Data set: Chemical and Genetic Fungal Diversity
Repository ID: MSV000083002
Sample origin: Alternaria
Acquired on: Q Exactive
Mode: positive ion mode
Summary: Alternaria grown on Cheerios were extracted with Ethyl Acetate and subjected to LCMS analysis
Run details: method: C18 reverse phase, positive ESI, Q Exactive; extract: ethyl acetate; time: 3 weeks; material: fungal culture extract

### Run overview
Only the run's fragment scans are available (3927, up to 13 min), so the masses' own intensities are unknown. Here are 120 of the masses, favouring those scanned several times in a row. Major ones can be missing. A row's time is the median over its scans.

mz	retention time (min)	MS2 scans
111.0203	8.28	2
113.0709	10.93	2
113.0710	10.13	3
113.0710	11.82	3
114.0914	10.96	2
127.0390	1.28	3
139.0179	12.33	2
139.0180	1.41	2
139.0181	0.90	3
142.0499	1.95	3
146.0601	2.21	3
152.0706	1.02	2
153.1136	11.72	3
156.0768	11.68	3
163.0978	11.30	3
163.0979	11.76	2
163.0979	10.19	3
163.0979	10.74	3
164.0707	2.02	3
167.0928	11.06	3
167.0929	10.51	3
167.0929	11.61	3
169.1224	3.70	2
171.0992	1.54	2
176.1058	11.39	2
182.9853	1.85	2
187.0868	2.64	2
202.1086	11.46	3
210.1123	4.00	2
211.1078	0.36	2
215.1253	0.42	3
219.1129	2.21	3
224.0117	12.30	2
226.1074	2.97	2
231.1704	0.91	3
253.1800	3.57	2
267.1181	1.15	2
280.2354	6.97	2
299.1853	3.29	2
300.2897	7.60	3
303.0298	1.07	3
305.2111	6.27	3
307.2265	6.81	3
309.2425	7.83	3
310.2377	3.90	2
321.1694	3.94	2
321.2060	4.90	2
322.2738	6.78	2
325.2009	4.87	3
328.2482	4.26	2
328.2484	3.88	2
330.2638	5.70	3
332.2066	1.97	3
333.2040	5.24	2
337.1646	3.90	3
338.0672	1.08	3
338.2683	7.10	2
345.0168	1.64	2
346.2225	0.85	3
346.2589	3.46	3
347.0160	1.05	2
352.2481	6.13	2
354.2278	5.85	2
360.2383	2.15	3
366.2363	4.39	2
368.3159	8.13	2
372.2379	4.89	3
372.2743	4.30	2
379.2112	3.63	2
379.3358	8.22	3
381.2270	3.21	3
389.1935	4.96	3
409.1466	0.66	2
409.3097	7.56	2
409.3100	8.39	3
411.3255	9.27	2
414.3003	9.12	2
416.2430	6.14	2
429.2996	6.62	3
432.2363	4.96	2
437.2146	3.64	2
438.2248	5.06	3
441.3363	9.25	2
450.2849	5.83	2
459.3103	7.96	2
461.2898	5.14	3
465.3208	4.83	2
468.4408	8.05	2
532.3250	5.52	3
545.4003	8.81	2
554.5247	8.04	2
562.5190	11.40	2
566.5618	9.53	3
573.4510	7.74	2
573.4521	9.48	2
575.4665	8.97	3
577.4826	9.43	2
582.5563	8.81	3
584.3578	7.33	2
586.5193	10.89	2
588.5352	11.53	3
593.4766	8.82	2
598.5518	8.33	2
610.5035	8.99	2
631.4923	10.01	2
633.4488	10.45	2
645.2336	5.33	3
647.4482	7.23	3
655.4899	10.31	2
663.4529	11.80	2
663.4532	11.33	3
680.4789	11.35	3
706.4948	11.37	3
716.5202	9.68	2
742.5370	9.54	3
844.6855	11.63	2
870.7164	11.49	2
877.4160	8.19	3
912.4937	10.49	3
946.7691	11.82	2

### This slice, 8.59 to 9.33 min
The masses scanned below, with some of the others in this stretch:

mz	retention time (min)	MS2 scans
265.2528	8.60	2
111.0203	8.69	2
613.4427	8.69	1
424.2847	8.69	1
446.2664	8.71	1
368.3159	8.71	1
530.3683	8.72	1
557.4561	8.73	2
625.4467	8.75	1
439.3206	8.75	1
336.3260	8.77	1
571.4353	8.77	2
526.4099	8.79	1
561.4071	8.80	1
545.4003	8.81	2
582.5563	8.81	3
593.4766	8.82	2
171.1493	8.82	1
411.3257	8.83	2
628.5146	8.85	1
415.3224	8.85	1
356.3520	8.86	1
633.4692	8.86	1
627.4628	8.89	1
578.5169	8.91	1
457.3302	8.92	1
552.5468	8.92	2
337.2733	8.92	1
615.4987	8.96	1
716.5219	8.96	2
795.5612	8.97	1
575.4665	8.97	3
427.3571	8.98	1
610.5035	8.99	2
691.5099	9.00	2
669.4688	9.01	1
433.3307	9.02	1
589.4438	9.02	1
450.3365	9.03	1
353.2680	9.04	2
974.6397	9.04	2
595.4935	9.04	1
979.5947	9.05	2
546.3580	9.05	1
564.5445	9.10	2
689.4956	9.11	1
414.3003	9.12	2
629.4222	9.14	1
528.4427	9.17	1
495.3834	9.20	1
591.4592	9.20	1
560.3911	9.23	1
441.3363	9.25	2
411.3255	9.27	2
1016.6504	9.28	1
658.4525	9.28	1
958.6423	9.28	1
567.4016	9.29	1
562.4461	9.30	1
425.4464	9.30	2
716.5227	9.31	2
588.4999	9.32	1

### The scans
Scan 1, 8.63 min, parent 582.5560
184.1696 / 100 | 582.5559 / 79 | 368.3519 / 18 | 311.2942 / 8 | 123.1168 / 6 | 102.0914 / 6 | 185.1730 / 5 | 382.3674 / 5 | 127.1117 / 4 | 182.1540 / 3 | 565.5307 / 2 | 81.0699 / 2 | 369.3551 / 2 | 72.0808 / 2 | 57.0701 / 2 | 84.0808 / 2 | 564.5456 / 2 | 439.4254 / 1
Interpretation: Ion formula probably C35H72N3O3+. This scan alone may not settle the call.
Annotated peaks:
- 582.5559 = C35H72N3O3+ precursor
- 382.3674 = C24H48NO2+
- 368.3519 = C23H46NO2+
- 311.2942 = C20H39O2+
- 184.1696 = C11H22NO+
- 127.1117 = C8H15O+
- 123.1168 = C9H15+
- 102.0914 = C5H12NO+

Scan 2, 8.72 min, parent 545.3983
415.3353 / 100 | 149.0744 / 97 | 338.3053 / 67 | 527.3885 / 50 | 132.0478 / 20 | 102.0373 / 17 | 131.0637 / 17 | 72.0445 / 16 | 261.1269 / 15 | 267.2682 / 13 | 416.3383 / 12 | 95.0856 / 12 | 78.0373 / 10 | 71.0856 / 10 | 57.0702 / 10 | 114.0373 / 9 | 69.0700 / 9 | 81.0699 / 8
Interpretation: C29H57N2O5S+; most likely C29H56N2O5S as [M+H]+. No structure assigned.
Annotated peaks:
- 527.3885 = C29H55N2O4S+
- 415.3353 = C23H47N2O2S+
- 338.3053 = C21H40NO2+
- 267.2682 = C18H35O+
- 149.0744 = C5H13N2OS+
- 132.0478 = C5H10NOS+
- 131.0637 = C5H11N2S+
- 114.0373 = C5H8NS+
- 102.0373 = C4H8NS+
- 95.0856 = C7H11+
- 81.0699 = C6H9+
- 78.0373 = C2H8NS+
- 72.0445 = C3H6NO+
- 71.0856 = C5H11+
- 69.0700 = C5H9+
- 57.0702 = C4H9+
Candidates for C29H56N2O5S [M+H]+, with the chance of each:
- 21% CCCCCCCCCCCCCCCCCC(=O)SCCNC(=O)CCNC(=O)C(O)C(C)(C)CO (in silico)
- 79% not listed

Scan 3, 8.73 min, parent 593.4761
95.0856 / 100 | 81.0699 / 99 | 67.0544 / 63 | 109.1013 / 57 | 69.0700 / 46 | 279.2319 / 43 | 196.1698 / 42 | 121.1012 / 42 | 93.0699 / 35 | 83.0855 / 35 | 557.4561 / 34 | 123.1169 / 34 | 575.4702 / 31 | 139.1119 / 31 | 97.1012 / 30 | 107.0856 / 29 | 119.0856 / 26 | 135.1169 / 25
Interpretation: Ion formula C36H65O6+; adduct and structure open.
Annotated peaks:
- 557.4561 = C36H61O4+
- 279.2319 = C18H31O2+
- 139.1119 = C9H15O+
- 123.1169 = C9H15+
- 119.0856 = C9H11+
- 109.1013 = C8H13+
- 107.0856 = C8H11+
- 97.1012 = C7H13+
- 95.0856 = C7H11+
- 93.0699 = C7H9+
- 83.0855 = C6H11+
- 81.0699 = C6H9+
- 69.0700 = C5H9+
- 67.0544 = C5H7+

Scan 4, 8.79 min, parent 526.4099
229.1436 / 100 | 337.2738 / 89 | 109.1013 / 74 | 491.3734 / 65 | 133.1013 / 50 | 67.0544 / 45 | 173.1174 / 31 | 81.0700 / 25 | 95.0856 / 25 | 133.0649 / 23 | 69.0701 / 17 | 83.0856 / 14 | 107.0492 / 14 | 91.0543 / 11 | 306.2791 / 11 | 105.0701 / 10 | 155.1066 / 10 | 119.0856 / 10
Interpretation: Ion formula C30H56NO6+; adduct and structure open. Class: Glycerolipids.
Annotated peaks:
- 491.3734 = C30H51O5+
- 337.2738 = C21H37O3+
- 306.2791 = C20H36NO+
- 229.1436 = C12H21O4+
- 173.1174 = C9H17O3+
- 155.1066 = C9H15O2+
- 133.0649 = C9H9O+
- 119.0856 = C9H11+
- 109.1013 = C8H13+
- 107.0492 = C7H7O+
- 105.0701 = C8H9+
- 95.0856 = C7H11+
- 91.0543 = C7H7+
- 83.0856 = C6H11+
- 81.0700 = C6H9+
- 69.0701 = C5H9+
- 67.0544 = C5H7+

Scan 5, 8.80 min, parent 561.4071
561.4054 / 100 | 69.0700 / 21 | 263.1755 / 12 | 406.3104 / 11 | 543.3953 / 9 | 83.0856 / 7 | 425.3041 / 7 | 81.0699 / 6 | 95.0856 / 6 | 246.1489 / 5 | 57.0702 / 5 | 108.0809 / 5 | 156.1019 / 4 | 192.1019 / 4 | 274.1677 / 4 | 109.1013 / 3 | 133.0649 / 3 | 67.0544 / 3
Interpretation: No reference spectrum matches. Formula: undetermined. Fragments with one fitting formula: 156.1019 C8H14NO2+, 109.1013 C8H13+, 108.0809 C7H10N+, 95.0856 C7H11+, 83.0856 C6H11+, 81.0699 C6H9+, 69.0700 C5H9+, 67.0544 C5H7+, 57.0702 C4H9+.

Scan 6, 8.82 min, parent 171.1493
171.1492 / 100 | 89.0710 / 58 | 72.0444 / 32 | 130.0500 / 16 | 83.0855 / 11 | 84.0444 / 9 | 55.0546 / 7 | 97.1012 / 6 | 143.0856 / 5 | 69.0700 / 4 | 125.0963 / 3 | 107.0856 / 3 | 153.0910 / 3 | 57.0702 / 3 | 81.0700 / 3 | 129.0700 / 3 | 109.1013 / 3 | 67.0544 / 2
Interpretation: C9H19N2O+; most likely C9H18N2O as [M+H]+. No structure assigned.
Annotated peaks:
- 171.1492 = C9H19N2O+ precursor
- 125.0963 = C8H13O+
- 109.1013 = C8H13+
- 107.0856 = C8H11+
- 97.1012 = C7H13+
- 89.0710 = C3H9N2O+
- 84.0444 = C4H6NO+
- 83.0855 = C6H11+
- 81.0700 = C6H9+
- 72.0444 = C3H6NO+
- 69.0700 = C5H9+
- 67.0544 = C5H7+
- 57.0702 = C4H9+
- 55.0546 = C4H7+
Candidates for C9H18N2O [M+H]+, with the chance of each:
- 14% 3-Cyclohexyl-1,1-dimethylurea, CN(C)C(=O)NC1CCCCC1
- 86% not listed

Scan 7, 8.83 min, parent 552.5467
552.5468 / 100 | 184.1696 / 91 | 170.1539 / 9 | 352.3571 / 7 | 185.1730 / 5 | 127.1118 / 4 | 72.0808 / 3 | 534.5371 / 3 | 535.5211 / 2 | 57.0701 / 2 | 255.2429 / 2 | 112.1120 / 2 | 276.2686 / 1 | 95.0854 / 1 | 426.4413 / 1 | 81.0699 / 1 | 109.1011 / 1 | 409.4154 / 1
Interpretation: C34H70N3O2+; most likely C34H69N3O2 as [M+H]+. No structure assigned.
Annotated peaks:
- 552.5468 = C34H70N3O2+ precursor
- 352.3571 = C23H46NO+
- 184.1696 = C11H22NO+
- 170.1539 = C10H20NO+
- 127.1118 = C8H15O+

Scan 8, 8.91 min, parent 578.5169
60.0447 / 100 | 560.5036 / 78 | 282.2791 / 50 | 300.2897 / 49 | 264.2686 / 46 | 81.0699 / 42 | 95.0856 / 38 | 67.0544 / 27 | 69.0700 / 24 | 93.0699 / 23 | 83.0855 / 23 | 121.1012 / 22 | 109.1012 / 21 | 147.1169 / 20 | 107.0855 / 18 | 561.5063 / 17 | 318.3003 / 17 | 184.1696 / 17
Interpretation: C36H68NO4+; most likely C36H67NO4 as [M+H]+. No structure assigned.
Annotated peaks:
- 560.5036 = C36H66NO3+
- 318.3003 = C18H40NO3+
- 300.2897 = C18H38NO2+
- 282.2791 = C18H36NO+
- 264.2686 = C18H34N+
- 184.1696 = C11H22NO+
- 109.1012 = C8H13+
- 107.0855 = C8H11+
- 95.0856 = C7H11+
- 93.0699 = C7H9+
- 83.0855 = C6H11+
- 81.0699 = C6H9+
- 69.0700 = C5H9+
- 67.0544 = C5H7+
- 60.0447 = C2H6NO+

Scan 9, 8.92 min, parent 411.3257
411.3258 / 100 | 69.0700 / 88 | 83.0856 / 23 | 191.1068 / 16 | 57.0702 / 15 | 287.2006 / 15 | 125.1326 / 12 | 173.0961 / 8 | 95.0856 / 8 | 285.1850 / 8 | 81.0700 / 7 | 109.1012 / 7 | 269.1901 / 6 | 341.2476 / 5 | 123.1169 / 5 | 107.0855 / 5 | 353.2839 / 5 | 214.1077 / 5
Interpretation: C28H43O2+; most likely C28H42O2 as [M+H]+. No structure assigned. Class: Steroids and steroid derivatives.
Annotated peaks:
- 411.3258 = C28H43O2+ precursor
- 353.2839 = C25H37O+
- 341.2476 = C23H33O2+
- 287.2006 = C19H27O2+
- 285.1850 = C19H25O2+
- 269.1901 = C19H25O+
- 191.1068 = C12H15O2+
- 173.0961 = C12H13O+
- 125.1326 = C9H17+
- 123.1169 = C9H15+
- 109.1012 = C8H13+
- 107.0855 = C8H11+
- 95.0856 = C7H11+
- 83.0856 = C6H11+
- 81.0700 = C6H9+
- 69.0700 = C5H9+
- 57.0702 = C4H9+
Candidates for C28H42O2 [M+H]+, with the chance of each:
- 8% cyathisterone, CC(C)C(C)C=CC(C)C1CCC2C3=CC(=O)C4CC(=O)CCC4(C)C3CCC21C
- 4% CC(C)C(C)C=CC(C)C1CCC2C3=CC=C4CC(O)CCC4(C)C3C(=O)CC21C
- 88% not listed

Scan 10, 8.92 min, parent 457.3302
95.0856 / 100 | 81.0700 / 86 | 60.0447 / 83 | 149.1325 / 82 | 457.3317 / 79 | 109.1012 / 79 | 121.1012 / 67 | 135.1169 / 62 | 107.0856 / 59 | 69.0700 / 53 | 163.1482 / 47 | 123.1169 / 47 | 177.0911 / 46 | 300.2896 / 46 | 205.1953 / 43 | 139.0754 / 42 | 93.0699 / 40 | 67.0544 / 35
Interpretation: Ion formula C29H45O4+; adduct and structure open.
Annotated peaks:
- 457.3317 = C29H45O4+ precursor
- 205.1953 = C15H25+
- 177.0911 = C11H13O2+
- 163.1482 = C12H19+
- 149.1325 = C11H17+
- 139.0754 = C8H11O2+
- 123.1169 = C9H15+
- 109.1012 = C8H13+
- 107.0856 = C8H11+
- 95.0856 = C7H11+
- 93.0699 = C7H9+
- 81.0700 = C6H9+
- 69.0700 = C5H9+
- 67.0544 = C5H7+

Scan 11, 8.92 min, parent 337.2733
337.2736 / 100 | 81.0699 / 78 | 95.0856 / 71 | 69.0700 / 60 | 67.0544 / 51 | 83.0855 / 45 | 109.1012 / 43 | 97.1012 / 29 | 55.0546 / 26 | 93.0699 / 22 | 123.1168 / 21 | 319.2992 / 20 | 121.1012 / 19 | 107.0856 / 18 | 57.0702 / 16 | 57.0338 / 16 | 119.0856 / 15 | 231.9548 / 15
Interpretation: Ion formula C21H37O3+; adduct and structure open.
Annotated peaks:
- 337.2736 = C21H37O3+ precursor
- 123.1168 = C9H15+
- 119.0856 = C9H11+
- 109.1012 = C8H13+
- 107.0856 = C8H11+
- 97.1012 = C7H13+
- 95.0856 = C7H11+
- 93.0699 = C7H9+
- 83.0855 = C6H11+
- 81.0699 = C6H9+
- 69.0700 = C5H9+
- 67.0544 = C5H7+
- 57.0702 = C4H9+
- 57.0338 = C3H5O+
- 55.0546 = C4H7+

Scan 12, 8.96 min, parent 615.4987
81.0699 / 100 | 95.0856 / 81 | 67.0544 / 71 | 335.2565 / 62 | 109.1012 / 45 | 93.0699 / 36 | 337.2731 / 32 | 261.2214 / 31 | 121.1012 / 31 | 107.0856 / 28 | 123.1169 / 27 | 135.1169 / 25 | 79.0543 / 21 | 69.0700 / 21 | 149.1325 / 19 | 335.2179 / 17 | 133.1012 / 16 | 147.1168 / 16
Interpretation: Ion formula C39H67O5+; adduct and structure open.
Annotated peaks:
- 337.2731 = C21H37O3+
- 261.2214 = C18H29O+
- 149.1325 = C11H17+
- 123.1169 = C9H15+
- 109.1012 = C8H13+
- 107.0856 = C8H11+
- 95.0856 = C7H11+
- 93.0699 = C7H9+
- 81.0699 = C6H9+
- 79.0543 = C6H7+
- 69.0700 = C5H9+
- 67.0544 = C5H7+

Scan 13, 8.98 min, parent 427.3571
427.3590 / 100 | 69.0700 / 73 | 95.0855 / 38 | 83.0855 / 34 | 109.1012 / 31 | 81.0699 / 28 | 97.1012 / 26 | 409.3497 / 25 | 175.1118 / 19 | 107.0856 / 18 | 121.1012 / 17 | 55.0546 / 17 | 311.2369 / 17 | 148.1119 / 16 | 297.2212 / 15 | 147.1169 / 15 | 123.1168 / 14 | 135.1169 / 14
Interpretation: C29H47O2+; most likely C29H46O2 as [M+H]+. No structure assigned. Class: Steroids and steroid derivatives.
Annotated peaks:
- 427.3590 = C29H47O2+ precursor
- 311.2369 = C22H31O+
- 297.2212 = C21H29O+
- 175.1118 = C12H15O+
- 123.1168 = C9H15+
- 109.1012 = C8H13+
- 107.0856 = C8H11+
- 97.1012 = C7H13+
- 95.0855 = C7H11+
- 83.0855 = C6H11+
- 81.0699 = C6H9+
- 69.0700 = C5H9+
- 55.0546 = C4H7+

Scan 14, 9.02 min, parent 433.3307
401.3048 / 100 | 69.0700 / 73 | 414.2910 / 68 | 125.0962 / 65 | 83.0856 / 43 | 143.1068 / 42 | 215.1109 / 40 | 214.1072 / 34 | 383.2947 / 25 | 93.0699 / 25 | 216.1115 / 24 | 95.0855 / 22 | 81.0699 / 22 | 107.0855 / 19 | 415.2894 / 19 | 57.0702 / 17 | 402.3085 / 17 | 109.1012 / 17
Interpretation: Ion formula probably C27H45O4+.
Annotated peaks:
- 401.3048 = C26H41O3+
- 383.2947 = C26H39O2+
- 143.1068 = C8H15O2+
- 125.0962 = C8H13O+
- 109.1012 = C8H13+
- 107.0855 = C8H11+
- 95.0855 = C7H11+
- 93.0699 = C7H9+
- 83.0856 = C6H11+
- 81.0699 = C6H9+
- 69.0700 = C5H9+
- 57.0702 = C4H9+

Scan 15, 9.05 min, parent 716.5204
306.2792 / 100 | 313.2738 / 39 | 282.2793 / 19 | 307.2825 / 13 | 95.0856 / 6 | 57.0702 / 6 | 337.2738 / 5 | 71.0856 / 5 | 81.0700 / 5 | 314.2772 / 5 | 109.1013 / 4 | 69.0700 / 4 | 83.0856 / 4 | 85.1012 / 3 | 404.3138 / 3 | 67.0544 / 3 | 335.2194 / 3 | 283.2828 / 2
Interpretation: Ion formula C39H75NO8P+; adduct and structure open.
Annotated peaks:
- 337.2738 = C21H37O3+
- 313.2738 = C19H37O3+
- 306.2792 = C20H36NO+
- 282.2793 = C18H36NO+
- 109.1013 = C8H13+
- 95.0856 = C7H11+
- 81.0700 = C6H9+
- 71.0856 = C5H11+
- 57.0702 = C4H9+

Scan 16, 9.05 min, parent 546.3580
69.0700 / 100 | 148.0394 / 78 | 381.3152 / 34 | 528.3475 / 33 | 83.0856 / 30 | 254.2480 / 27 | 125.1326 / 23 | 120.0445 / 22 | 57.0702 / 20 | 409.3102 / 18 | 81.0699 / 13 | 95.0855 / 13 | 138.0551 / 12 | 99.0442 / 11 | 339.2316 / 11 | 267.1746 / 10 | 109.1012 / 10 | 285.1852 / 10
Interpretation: The ion is best explained as C35H48NO4+.
Annotated peaks:
- 528.3475 = C35H46NO3+
- 409.3102 = C28H41O2+
- 381.3152 = C27H41O+
- 339.2316 = C23H31O2+
- 285.1852 = C19H25O2+
- 267.1746 = C19H23O+
- 254.2480 = C16H32NO+
- 148.0394 = C8H6NO2+
- 138.0551 = C7H8NO2+
- 125.1326 = C9H17+
- 120.0445 = C7H6NO+
- 109.1012 = C8H13+
- 99.0442 = C5H7O2+
- 95.0855 = C7H11+
- 83.0856 = C6H11+
- 81.0699 = C6H9+
- 69.0700 = C5H9+
- 57.0702 = C4H9+

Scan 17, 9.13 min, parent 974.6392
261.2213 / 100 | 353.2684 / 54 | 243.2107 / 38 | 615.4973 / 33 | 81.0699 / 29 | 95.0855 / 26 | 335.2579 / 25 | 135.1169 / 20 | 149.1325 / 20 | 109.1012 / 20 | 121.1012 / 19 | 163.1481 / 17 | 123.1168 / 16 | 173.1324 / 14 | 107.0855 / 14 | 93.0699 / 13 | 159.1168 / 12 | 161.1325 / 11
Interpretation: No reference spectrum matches. Formula: undetermined. Fragments with one fitting formula: 173.1324 C13H17+, 163.1481 C12H19+, 161.1325 C12H17+, 159.1168 C12H15+, 149.1325 C11H17+, 123.1168 C9H15+, 109.1012 C8H13+, 107.0855 C8H11+, 95.0855 C7H11+, 93.0699 C7H9+, 81.0699 C6H9+.

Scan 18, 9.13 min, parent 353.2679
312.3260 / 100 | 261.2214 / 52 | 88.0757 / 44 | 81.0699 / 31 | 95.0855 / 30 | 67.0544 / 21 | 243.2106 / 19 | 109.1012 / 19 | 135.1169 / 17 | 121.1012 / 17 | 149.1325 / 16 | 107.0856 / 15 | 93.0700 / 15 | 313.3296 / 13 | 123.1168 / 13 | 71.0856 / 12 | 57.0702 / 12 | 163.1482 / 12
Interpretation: Ion formula C21H37O4+; adduct and structure open.
Annotated peaks:
- 261.2214 = C18H29O+
- 243.2106 = C18H27+
- 163.1482 = C12H19+
- 149.1325 = C11H17+
- 123.1168 = C9H15+
- 109.1012 = C8H13+
- 107.0856 = C8H11+
- 95.0855 = C7H11+
- 93.0700 = C7H9+
- 81.0699 = C6H9+
- 71.0856 = C5H11+
- 67.0544 = C5H7+
- 57.0702 = C4H9+

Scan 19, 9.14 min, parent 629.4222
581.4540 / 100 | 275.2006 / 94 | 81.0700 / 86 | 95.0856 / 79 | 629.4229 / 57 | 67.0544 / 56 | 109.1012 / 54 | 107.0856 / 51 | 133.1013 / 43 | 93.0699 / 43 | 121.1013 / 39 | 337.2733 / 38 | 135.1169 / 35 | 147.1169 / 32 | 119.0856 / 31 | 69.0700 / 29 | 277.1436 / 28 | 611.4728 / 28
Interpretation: Ion formula probably C32H62NaO10+. The call may need more than this one scan.
Annotated peaks:
- 629.4229 = C32H62NaO10+ precursor
- 337.2733 = C21H37O3+
- 277.1436 = C16H21O4+
- 275.2006 = C18H27O2+
- 119.0856 = C9H11+
- 109.1012 = C8H13+
- 107.0856 = C8H11+
- 95.0856 = C7H11+
- 93.0699 = C7H9+
- 81.0700 = C6H9+
- 69.0700 = C5H9+
- 67.0544 = C5H7+
Candidates for C32H62O10 [M+Na]+, with the chance of each:
- 27% CCCCCCCCCCCCCCCCCC(=O)OCCOCCOCCOCCOCCOCCOCC(=O)O
- 73% not listed

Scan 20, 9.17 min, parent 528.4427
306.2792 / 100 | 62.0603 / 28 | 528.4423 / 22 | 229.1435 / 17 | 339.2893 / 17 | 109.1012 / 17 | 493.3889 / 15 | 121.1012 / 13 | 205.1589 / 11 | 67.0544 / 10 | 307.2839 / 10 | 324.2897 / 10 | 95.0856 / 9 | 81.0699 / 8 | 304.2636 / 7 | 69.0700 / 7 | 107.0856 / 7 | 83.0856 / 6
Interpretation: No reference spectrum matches. Ranked ion formulas (unconfirmed): C34H58NO3+ 0.75. The first would be C34H57NO3 as [M+H]+. If C34H58NO3+: assigned ions: 339.2893 C21H39O3+, 324.2897 C20H38NO2+, 306.2792 C20H36NO+, 304.2636 C20H34NO+, 205.1589 C14H21O+, 109.1012 C8H13+, 107.0856 C8H11+, 95.0856 C7H11+, 83.0856 C6H11+, 81.0699 C6H9+, 69.0700 C5H9+, 67.0544 C5H7+, 62.0603 C2H8NO+.

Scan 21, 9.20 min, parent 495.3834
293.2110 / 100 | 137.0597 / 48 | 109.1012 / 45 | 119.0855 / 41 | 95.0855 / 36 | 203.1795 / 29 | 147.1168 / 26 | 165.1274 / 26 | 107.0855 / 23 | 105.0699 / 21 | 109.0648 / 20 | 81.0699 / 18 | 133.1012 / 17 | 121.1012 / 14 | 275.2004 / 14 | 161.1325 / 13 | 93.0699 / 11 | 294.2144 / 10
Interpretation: Ion formula probably C33H51O3+.
Annotated peaks:
- 293.2110 = C18H29O3+
- 275.2004 = C18H27O2+
- 203.1795 = C15H23+
- 165.1274 = C11H17O+
- 161.1325 = C12H17+
- 137.0597 = C8H9O2+
- 119.0855 = C9H11+
- 109.1012 = C8H13+
- 109.0648 = C7H9O+
- 107.0855 = C8H11+
- 105.0699 = C8H9+
- 95.0855 = C7H11+
- 93.0699 = C7H9+
- 81.0699 = C6H9+

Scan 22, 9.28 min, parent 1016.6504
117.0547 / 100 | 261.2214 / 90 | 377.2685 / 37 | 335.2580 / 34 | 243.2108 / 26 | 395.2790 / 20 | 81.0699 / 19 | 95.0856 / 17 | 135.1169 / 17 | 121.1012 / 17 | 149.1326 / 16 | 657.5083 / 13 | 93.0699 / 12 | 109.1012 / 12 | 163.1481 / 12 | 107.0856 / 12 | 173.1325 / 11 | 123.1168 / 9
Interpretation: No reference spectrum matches. Formula: undetermined. Fragments with one fitting formula: 173.1325 C13H17+, 163.1481 C12H19+, 149.1326 C11H17+, 123.1168 C9H15+, 117.0547 C5H9O3+, 109.1012 C8H13+, 107.0856 C8H11+, 95.0856 C7H11+, 93.0699 C7H9+, 81.0699 C6H9+.

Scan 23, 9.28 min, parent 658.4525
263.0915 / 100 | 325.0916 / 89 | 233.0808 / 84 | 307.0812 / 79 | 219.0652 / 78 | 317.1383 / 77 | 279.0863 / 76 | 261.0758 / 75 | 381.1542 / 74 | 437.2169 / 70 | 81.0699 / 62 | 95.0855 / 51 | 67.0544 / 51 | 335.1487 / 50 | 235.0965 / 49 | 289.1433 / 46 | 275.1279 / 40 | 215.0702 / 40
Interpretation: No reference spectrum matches. Formula: undetermined. Fragments with one fitting formula: 95.0855 C7H11+, 81.0699 C6H9+, 67.0544 C5H7+.

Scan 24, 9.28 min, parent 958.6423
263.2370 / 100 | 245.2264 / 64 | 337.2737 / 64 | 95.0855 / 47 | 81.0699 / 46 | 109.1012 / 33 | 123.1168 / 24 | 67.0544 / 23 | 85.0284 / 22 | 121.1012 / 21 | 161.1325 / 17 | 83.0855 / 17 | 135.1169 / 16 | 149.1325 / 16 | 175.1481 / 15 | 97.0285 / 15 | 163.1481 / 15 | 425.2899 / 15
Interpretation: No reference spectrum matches. Formula: undetermined. Fragments with one fitting formula: 163.1481 C12H19+, 161.1325 C12H17+, 149.1325 C11H17+, 123.1168 C9H15+, 109.1012 C8H13+, 97.0285 C5H5O2+, 95.0855 C7H11+, 85.0284 C4H5O2+, 83.0855 C6H11+, 81.0699 C6H9+, 67.0544 C5H7+.

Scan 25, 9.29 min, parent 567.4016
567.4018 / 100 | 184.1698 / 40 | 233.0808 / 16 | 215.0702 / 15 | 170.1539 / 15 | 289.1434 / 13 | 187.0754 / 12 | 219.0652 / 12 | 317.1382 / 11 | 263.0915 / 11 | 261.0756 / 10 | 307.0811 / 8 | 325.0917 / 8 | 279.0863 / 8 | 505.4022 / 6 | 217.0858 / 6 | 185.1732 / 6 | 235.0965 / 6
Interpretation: Ion formula C34H56NaO5+; adduct and structure open. Another ion of the same compound would help confirm this.

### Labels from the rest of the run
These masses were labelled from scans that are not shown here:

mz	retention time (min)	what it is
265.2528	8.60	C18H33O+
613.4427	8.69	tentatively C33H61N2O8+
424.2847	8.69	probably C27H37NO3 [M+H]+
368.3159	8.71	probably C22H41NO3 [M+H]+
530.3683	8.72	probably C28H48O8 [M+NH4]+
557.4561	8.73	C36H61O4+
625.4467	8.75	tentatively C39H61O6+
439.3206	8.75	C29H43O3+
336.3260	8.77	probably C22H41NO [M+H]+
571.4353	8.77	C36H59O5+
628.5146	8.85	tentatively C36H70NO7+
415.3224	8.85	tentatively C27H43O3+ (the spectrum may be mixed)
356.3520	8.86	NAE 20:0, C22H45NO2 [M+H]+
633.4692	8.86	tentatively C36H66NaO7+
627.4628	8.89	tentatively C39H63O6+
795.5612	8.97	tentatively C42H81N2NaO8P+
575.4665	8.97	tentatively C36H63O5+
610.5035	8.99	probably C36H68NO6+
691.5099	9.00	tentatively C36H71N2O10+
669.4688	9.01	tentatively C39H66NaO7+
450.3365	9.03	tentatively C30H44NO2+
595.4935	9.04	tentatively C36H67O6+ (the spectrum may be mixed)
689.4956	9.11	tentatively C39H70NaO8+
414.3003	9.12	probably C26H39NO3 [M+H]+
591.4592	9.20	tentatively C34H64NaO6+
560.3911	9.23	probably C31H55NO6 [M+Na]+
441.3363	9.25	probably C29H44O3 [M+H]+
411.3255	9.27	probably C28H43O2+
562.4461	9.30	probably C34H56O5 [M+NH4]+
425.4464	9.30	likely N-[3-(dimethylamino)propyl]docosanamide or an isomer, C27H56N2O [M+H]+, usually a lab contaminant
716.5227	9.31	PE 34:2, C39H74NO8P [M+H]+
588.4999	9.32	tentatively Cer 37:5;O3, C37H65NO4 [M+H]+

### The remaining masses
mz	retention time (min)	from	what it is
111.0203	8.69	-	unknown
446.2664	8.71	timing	probably [M+Na]+ of the molecule that gives 424.2847 (C27H37NO3)
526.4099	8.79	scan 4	C30H56NO6+
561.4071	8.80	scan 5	unknown
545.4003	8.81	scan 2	probably C29H56N2O5S [M+H]+
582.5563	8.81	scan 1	tentatively C35H72N3O3+
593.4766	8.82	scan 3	C36H65O6+
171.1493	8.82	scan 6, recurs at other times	probably C9H18N2O [M+H]+ (perhaps background, or a peak's tail)
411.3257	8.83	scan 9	probably C28H42O2 [M+H]+
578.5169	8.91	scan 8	probably C36H67NO4 [M+H]+
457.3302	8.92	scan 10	C29H45O4+
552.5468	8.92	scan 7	probably C34H69N3O2 [M+H]+
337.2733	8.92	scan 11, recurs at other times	C21H37O3+ (perhaps background, or a peak's tail)
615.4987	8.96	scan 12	C39H67O5+
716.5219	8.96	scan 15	C39H75NO8P+
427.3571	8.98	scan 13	probably C29H46O2 [M+H]+
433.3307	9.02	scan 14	tentatively C27H45O4+
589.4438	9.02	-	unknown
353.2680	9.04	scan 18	C21H37O4+
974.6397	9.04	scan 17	unknown
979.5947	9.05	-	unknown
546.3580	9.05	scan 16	C35H48NO4+
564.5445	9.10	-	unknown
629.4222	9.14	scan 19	tentatively C32H62NaO10+
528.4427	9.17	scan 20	unknown
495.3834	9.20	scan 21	tentatively C33H51O3+
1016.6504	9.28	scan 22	unknown
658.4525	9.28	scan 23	unknown
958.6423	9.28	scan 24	unknown
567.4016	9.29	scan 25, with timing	probably [M+Na]+ of the molecule that gives 562.4461 (C34H56O5)

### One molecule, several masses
- At 8.69 min, 2 masses probably come from one molecule, C27H37NO3: 424.2847 [M+H]+ and 446.2664 [M+Na]+.
- At 9.30 min, 2 masses probably come from one molecule, C34H56O5: 562.4461 [M+NH4]+ and 567.4016 [M+Na]+.